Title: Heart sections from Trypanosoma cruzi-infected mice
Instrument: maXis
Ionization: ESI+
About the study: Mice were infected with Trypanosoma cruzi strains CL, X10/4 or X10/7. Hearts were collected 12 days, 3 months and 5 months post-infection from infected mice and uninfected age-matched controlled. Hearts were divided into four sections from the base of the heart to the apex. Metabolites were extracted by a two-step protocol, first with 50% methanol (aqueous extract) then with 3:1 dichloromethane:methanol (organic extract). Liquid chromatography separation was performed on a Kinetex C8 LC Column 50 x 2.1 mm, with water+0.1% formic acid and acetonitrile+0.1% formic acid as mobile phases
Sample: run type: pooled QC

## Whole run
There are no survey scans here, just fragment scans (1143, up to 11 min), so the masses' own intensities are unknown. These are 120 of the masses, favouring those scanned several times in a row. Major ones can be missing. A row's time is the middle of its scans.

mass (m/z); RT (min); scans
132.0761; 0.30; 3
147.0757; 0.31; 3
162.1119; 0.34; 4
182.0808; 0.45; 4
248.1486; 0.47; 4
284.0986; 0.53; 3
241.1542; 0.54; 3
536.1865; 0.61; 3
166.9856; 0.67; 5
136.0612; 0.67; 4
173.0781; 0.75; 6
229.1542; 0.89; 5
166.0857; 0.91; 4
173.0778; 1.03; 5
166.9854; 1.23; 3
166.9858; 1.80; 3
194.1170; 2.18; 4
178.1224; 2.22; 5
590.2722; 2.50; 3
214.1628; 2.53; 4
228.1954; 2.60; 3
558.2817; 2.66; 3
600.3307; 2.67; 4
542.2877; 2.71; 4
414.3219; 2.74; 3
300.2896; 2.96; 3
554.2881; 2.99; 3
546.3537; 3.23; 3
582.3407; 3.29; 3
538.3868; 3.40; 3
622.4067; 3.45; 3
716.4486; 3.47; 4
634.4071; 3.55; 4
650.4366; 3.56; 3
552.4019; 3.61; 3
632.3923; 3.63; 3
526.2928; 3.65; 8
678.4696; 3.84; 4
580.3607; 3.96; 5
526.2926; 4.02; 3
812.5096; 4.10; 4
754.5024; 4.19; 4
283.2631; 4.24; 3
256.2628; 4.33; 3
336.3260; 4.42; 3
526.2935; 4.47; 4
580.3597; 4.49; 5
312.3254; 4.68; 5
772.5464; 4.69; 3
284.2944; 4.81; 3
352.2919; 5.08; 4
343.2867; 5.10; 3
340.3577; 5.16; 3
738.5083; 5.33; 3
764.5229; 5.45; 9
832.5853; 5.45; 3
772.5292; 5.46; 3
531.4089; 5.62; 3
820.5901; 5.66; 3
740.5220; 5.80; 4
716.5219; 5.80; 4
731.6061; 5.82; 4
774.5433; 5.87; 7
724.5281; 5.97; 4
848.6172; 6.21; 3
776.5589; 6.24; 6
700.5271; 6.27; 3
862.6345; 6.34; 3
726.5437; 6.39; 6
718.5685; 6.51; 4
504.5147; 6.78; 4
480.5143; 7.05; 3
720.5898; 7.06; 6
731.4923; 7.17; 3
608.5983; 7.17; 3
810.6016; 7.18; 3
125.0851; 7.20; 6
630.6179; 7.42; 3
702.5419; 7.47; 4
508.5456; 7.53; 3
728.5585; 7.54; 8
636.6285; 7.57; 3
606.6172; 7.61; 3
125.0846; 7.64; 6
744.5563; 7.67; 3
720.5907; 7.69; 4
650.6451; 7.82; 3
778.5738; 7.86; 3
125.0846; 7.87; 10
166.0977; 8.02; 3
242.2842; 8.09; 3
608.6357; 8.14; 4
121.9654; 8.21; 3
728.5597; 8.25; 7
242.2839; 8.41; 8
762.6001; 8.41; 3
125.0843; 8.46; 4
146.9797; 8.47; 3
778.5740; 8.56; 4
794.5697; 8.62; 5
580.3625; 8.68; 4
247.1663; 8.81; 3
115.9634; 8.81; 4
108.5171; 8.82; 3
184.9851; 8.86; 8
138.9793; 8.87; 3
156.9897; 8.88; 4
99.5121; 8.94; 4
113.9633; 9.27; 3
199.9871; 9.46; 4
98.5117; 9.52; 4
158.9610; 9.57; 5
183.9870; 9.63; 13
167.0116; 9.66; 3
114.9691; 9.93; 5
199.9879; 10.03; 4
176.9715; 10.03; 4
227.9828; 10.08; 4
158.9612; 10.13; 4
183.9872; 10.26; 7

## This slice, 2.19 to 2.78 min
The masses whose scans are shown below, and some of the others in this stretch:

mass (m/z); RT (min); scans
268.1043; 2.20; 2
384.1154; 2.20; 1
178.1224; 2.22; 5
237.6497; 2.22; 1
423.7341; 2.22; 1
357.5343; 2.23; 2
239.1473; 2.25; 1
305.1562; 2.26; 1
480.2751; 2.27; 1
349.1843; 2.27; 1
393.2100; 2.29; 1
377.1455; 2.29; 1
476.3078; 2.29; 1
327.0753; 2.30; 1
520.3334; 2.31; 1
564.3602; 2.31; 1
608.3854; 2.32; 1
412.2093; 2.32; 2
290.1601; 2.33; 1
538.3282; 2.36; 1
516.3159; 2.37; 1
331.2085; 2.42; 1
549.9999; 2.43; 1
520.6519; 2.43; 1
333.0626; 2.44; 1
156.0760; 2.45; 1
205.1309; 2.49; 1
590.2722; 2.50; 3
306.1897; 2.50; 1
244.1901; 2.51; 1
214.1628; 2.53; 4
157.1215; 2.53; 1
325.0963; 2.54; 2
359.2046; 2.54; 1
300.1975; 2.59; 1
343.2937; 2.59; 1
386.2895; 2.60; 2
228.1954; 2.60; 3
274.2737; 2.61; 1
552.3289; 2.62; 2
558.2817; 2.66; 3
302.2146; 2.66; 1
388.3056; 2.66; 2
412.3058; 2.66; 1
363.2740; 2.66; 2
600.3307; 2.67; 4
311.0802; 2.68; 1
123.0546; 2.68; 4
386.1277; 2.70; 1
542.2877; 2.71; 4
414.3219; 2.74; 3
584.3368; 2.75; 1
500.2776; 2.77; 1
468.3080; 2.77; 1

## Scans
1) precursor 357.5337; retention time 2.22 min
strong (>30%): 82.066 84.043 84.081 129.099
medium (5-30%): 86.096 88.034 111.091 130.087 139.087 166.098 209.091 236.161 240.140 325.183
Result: Small ions: 139.087 C7H11N2O+, 130.087 C6H12NO2+, 111.091 C6H11N2+, 86.096 C5H12N+, 84.081 C5H10N+. No formula scored well. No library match.

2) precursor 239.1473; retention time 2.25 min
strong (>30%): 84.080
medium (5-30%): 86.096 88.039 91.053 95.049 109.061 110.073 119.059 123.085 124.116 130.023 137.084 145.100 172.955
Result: Small ions: 88.039 C3H6NO2+, 86.096 C5H12N+, 84.080 C5H10N+. No formula scored well. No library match.

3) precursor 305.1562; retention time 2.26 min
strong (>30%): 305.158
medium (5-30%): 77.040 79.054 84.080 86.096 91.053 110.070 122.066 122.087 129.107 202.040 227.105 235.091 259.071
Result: Small ions: 86.096 C5H12N+, 84.080 C5H10N+, 79.054 C6H7+. No formula scored well. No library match.

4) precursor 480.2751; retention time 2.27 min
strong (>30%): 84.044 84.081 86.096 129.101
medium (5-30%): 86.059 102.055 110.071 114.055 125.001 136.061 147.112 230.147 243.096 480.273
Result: Small ions: 102.055 C4H8NO2+, 86.096 C5H12N+, 86.059 C4H8NO+, 84.081 C5H10N+, 84.044 C4H6NO+. No formula scored well. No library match.

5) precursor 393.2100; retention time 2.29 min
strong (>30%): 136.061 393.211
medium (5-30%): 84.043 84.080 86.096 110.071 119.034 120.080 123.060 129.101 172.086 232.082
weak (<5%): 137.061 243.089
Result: Small ions: 120.080 C8H10N+, 86.096 C5H12N+, 84.080 C5H10N+. No formula scored well. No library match.

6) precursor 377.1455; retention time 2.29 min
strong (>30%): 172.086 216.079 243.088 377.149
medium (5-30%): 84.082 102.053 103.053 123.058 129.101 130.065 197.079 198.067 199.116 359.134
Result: Assigned product ions: 359.134 C17H19N4O5+, 216.079 C16H10N+, 197.079 C10H13O4+, 172.086 C10H10N3+, 130.065 C9H8N+, 129.101 C6H13N2O+. [M+H]+ of C17H20N4O6, probably Riboflavin, Cc1cc2nc3c(=O)[nH]c(=O)nc-3n(CC(O)C(O)C(O)CO)c2cc1C.
Structure candidates for C17H20N4O6 [M+H]+, most likely first:
  Riboflavin, Cc1cc2nc3c(=O)[nH]c(=O)nc-3n(CC(O)C(O)C(O)CO)c2cc1C (80%)
  Cc1cc2nc3[nH]c(=O)n(CC(O)C(O)C(O)CO)c(=O)c3nc2cc1C (10%)
  something else (10%)

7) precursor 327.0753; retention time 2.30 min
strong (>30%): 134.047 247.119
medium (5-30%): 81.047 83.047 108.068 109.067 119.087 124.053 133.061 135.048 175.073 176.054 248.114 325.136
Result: Candidate ion formulas, none certain: C12H15N4O5S+, score 0.23. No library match.

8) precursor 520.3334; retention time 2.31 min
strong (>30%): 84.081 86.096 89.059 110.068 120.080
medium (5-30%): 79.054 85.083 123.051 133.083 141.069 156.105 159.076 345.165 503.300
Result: Best ion formula, uncertain: C22H50NO12+. This scan alone may not settle the call.

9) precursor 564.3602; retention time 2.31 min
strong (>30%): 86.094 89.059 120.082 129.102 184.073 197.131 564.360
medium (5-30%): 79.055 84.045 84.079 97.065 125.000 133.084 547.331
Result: Losses from the precursor: NH3 to 547.331. Small ions: 89.059 C4H9O2+, 84.079 C5H10N+, 84.045 C4H6NO+, 79.055 C6H7+. No formula scored well. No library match.

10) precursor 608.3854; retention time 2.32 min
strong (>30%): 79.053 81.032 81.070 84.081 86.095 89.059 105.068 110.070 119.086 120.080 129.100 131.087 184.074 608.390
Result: Small ions: 120.080 C8H10N+, 89.059 C4H9O2+, 86.095 C5H12N+, 84.081 C5H10N+, 81.070 C6H9+. No formula scored well. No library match.

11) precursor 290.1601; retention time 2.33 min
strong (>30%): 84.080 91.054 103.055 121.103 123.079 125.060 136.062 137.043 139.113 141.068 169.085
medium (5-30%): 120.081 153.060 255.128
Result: Best ion formula, uncertain: C13H24NO6+. This scan alone may not settle the call.

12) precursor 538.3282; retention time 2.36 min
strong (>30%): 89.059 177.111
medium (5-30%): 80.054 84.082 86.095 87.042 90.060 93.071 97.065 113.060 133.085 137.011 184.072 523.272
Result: Small ions: 113.060 C6H9O2+, 89.059 C4H9O2+, 87.042 C4H7O2+, 86.095 C5H12N+. No formula scored well. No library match.

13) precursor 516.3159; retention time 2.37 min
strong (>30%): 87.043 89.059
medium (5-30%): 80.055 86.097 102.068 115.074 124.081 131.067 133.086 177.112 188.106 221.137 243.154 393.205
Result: Small ions: 133.086 C6H13O3+, 89.059 C4H9O2+, 87.043 C4H7O2+, 86.097 C5H12N+. No formula scored well. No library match.

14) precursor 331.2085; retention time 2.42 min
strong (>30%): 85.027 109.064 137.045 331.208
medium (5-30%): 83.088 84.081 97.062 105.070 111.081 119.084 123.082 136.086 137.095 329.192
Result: Small ions: 111.081 C7H11O+, 105.070 C8H9+, 85.027 C4H5O2+, 84.081 C5H10N+. No formula scored well. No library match.

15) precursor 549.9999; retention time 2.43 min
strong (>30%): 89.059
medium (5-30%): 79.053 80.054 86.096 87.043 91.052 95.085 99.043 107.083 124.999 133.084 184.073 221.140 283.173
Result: Small ions: 95.085 C7H11+, 89.059 C4H9O2+, 87.043 C4H7O2+, 86.096 C5H12N+, 79.053 C6H7+. No formula scored well. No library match.

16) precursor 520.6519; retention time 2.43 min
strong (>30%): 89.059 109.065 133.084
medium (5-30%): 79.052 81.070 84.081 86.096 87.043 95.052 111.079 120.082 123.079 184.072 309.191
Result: Small ions: 109.065 C7H9O+, 89.059 C4H9O2+, 87.043 C4H7O2+, 84.081 C5H10N+, 81.070 C6H9+. No formula scored well. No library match.

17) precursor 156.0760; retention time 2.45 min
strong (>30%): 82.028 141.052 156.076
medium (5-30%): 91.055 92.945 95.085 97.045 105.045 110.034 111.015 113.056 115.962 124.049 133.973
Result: Losses from the precursor: CH4O to 124.049, C2H6O to 110.034. Ion C6H10N3O2+, likely [M+H]+ of C6H9N3O2; structure open. This scan alone may not settle the call.
Structure candidates for C6H9N3O2 [M+H]+, most likely first:
  4-Amino-2,6-dimethoxypyrimidine, COc1cc(N)nc(OC)n1 (40%)
  something else (60%)

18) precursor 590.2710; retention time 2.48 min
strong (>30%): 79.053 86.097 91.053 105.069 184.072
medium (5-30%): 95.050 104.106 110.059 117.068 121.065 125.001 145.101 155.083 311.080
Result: Small ions: 145.101 C11H13+, 121.065 C8H9O+, 104.106 C5H14NO+, 95.050 C6H7O+, 86.097 C5H12N+. No formula scored well. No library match.

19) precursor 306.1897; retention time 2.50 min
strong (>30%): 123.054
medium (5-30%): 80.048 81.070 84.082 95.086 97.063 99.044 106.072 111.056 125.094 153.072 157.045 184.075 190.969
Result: Small ions: 95.086 C7H11+, 81.070 C6H9+. No formula scored well. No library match.

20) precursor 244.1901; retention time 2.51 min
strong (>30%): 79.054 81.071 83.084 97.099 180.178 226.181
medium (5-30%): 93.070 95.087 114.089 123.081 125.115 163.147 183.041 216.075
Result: Ion formula C13H26NO3+; adduct and structure open. This scan alone may not settle the call.

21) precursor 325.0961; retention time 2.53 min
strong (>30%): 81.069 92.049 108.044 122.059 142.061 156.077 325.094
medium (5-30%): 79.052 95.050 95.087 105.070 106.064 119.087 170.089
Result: Assigned product ions: 142.061 C5H8N3O2+, 108.044 C6H6NO+, 92.049 C6H6N+. Ion C13H17N4O4S+, likely [M+H]+ of C13H16N4O4S; structure open. Class: Benzene and substituted derivatives.
Structure candidates for C13H16N4O4S [M+H]+, most likely first:
  CCOCn1ccc(NS(=O)(=O)c2ccc(N)cc2)nc1=O (15%)
  CCOc1ncnc(NS(=O)(=O)c2ccc(N)cc2)c1OC (6%)
  something else (79%)

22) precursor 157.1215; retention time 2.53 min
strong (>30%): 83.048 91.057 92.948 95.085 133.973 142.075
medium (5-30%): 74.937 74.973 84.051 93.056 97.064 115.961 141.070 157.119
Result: Assigned product ions: 97.064 C6H9O+, 95.085 C7H11+, 83.048 C5H7O+. Best ion formula, uncertain: C9H17O2+. Some main peaks are unassigned, so the spectrum may be mixed.

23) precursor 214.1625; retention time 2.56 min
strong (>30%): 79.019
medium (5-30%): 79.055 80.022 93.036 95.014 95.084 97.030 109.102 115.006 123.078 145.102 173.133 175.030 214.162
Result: Small ions: 109.102 C8H13+. No formula scored well. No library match.

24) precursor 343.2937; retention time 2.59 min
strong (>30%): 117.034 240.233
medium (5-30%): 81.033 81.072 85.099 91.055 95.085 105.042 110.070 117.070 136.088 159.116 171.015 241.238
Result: Fragment formulas: 117.034 C8H5O+, 91.055 C7H7+. Best ion formula, uncertain: C19H39N2O3+.

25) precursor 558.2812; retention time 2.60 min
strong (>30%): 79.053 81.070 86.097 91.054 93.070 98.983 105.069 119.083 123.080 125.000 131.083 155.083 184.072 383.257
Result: Small ions: 105.069 C8H9+, 93.070 C7H9+, 91.054 C7H7+, 81.070 C6H9+, 79.053 C6H7+. No formula scored well. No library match.

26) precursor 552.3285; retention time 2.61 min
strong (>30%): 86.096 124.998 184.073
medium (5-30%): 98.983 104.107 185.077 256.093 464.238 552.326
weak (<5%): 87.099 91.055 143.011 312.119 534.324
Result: Assigned ions: 104.107 C5H14NO+, 86.096 C5H12N+. A weak lead: PC 18:1;O, C26H50NO9P, [M+H]+.

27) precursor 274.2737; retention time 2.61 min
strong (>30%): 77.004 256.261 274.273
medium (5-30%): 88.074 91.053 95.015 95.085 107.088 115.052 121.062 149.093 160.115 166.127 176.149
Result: Losses from the precursor: H2O to 256.261. Assigned ions: 256.261 C16H34NO+, 95.085 C7H11+. Best ion formula, uncertain: C16H36NO2+.

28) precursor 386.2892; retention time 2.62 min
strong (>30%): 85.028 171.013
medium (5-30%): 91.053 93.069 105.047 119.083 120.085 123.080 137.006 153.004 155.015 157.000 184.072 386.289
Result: Peaks explained: 123.080 C8H11O+, 93.069 C7H9+, 91.053 C7H7+, 85.028 C4H5O2+. Best ion formula, uncertain: C21H40NO5+. Class: Fatty Acyls.

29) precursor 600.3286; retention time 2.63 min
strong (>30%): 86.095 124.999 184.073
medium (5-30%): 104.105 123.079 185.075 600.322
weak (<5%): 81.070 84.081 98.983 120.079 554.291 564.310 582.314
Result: Fragment formulas: 123.079 C8H11O+, 98.983 H4O4P+, 86.095 C5H12N+, 84.081 C5H10N+. Ion formula C30H51NO9P+; adduct and structure open. Class: Glycerophospholipids.

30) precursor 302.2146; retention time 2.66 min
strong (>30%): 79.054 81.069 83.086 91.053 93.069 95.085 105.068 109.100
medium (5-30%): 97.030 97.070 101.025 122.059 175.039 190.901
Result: Small ions: 95.085 C7H11+, 93.069 C7H9+, 83.086 C6H11+, 81.069 C6H9+, 79.054 C6H7+. Candidate ion formulas, none certain: C16H32NO2S+, score 0.41. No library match.

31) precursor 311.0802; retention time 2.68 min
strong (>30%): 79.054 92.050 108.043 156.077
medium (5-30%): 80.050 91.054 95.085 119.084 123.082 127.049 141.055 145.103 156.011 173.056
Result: Small ions: 95.085 C7H11+, 91.054 C7H7+, 80.050 C5H6N+, 79.054 C6H7+. No formula scored well. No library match.

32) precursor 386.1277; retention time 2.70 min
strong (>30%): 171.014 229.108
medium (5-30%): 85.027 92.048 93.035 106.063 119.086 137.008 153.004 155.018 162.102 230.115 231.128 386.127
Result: Assigned ions: 229.108 C12H13N4O+, 155.018 C4H3N4O3+, 137.008 C4HN4O2+, 119.086 C9H11+, 92.048 C6H6N+, 85.027 C4H5O2+. Ion C18H20N5O3S+, likely [M+H]+ of C18H19N5O3S; structure open.

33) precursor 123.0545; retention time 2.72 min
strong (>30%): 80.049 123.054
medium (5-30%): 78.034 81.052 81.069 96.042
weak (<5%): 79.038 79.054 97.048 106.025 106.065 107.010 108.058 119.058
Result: Losses from the precursor: HCN to 96.042, HNCO to 80.049. [M+H]+ of C6H6N2O, probably Nicotinamide, NC(=O)c1cccnc1. Class: Pyridines and derivatives. This scan alone may not settle the call.
Structure candidates for C6H6N2O [M+H]+, most likely first:
  Nicotinamide, NC(=O)c1cccnc1 (87%)
  something else (13%)

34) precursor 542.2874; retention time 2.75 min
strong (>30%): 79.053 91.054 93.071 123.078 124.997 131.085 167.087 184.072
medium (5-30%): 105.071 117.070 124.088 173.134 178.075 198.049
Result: Small ions: 131.085 C10H11+, 117.070 C9H9+, 91.054 C7H7+. No formula scored well. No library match.

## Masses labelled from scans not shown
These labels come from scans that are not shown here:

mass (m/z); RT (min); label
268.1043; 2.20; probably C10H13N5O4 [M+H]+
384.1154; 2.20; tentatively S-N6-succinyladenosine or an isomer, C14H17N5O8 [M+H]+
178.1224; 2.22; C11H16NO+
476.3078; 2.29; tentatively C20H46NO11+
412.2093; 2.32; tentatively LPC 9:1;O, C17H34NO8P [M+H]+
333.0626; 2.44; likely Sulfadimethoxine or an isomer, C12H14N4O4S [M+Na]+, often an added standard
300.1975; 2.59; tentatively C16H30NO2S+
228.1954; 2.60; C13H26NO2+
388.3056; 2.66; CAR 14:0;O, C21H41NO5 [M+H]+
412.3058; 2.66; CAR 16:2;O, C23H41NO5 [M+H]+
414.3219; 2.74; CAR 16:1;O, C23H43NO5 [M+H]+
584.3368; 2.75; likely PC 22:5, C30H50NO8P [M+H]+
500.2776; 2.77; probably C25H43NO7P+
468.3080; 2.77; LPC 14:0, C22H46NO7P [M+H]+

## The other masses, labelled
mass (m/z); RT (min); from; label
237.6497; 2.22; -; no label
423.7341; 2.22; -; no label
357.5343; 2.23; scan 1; no label
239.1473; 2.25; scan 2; no label
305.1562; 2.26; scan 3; no label
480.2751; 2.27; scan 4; no label
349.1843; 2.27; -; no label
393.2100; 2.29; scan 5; no label
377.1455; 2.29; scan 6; likely Riboflavin, C17H20N4O6 [M+H]+
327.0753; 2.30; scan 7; no label
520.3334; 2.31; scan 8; tentatively C22H50NO12+
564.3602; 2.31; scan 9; no label
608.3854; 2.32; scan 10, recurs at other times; no label (perhaps background, or a peak's tail)
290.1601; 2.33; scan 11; tentatively C13H24NO6+
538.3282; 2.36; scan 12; no label
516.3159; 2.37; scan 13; no label
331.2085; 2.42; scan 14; no label
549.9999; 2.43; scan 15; no label
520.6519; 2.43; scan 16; no label
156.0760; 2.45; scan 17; probably C6H9N3O2 [M+H]+
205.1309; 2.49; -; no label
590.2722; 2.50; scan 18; no label
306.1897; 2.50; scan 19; no label
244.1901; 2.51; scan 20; probably C13H26NO3+
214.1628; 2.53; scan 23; no label
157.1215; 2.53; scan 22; tentatively C9H17O2+ (the spectrum may be mixed)
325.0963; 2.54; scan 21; probably C13H16N4O4S [M+H]+
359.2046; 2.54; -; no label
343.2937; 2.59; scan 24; tentatively C19H39N2O3+
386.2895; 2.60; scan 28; tentatively C21H40NO5+
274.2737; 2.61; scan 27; tentatively C16H36NO2+
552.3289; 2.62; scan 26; tentatively PC 18:1;O, C26H50NO9P [M+H]+
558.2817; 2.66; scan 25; no label
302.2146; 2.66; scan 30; no label
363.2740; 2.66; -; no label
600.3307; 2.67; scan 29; C30H51NO9P+
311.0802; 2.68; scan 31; no label
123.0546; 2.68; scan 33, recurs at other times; likely Nicotinamide, C6H6N2O [M+H]+ (perhaps background, or a peak's tail)
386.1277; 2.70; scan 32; probably C18H19N5O3S [M+H]+
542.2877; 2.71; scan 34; no label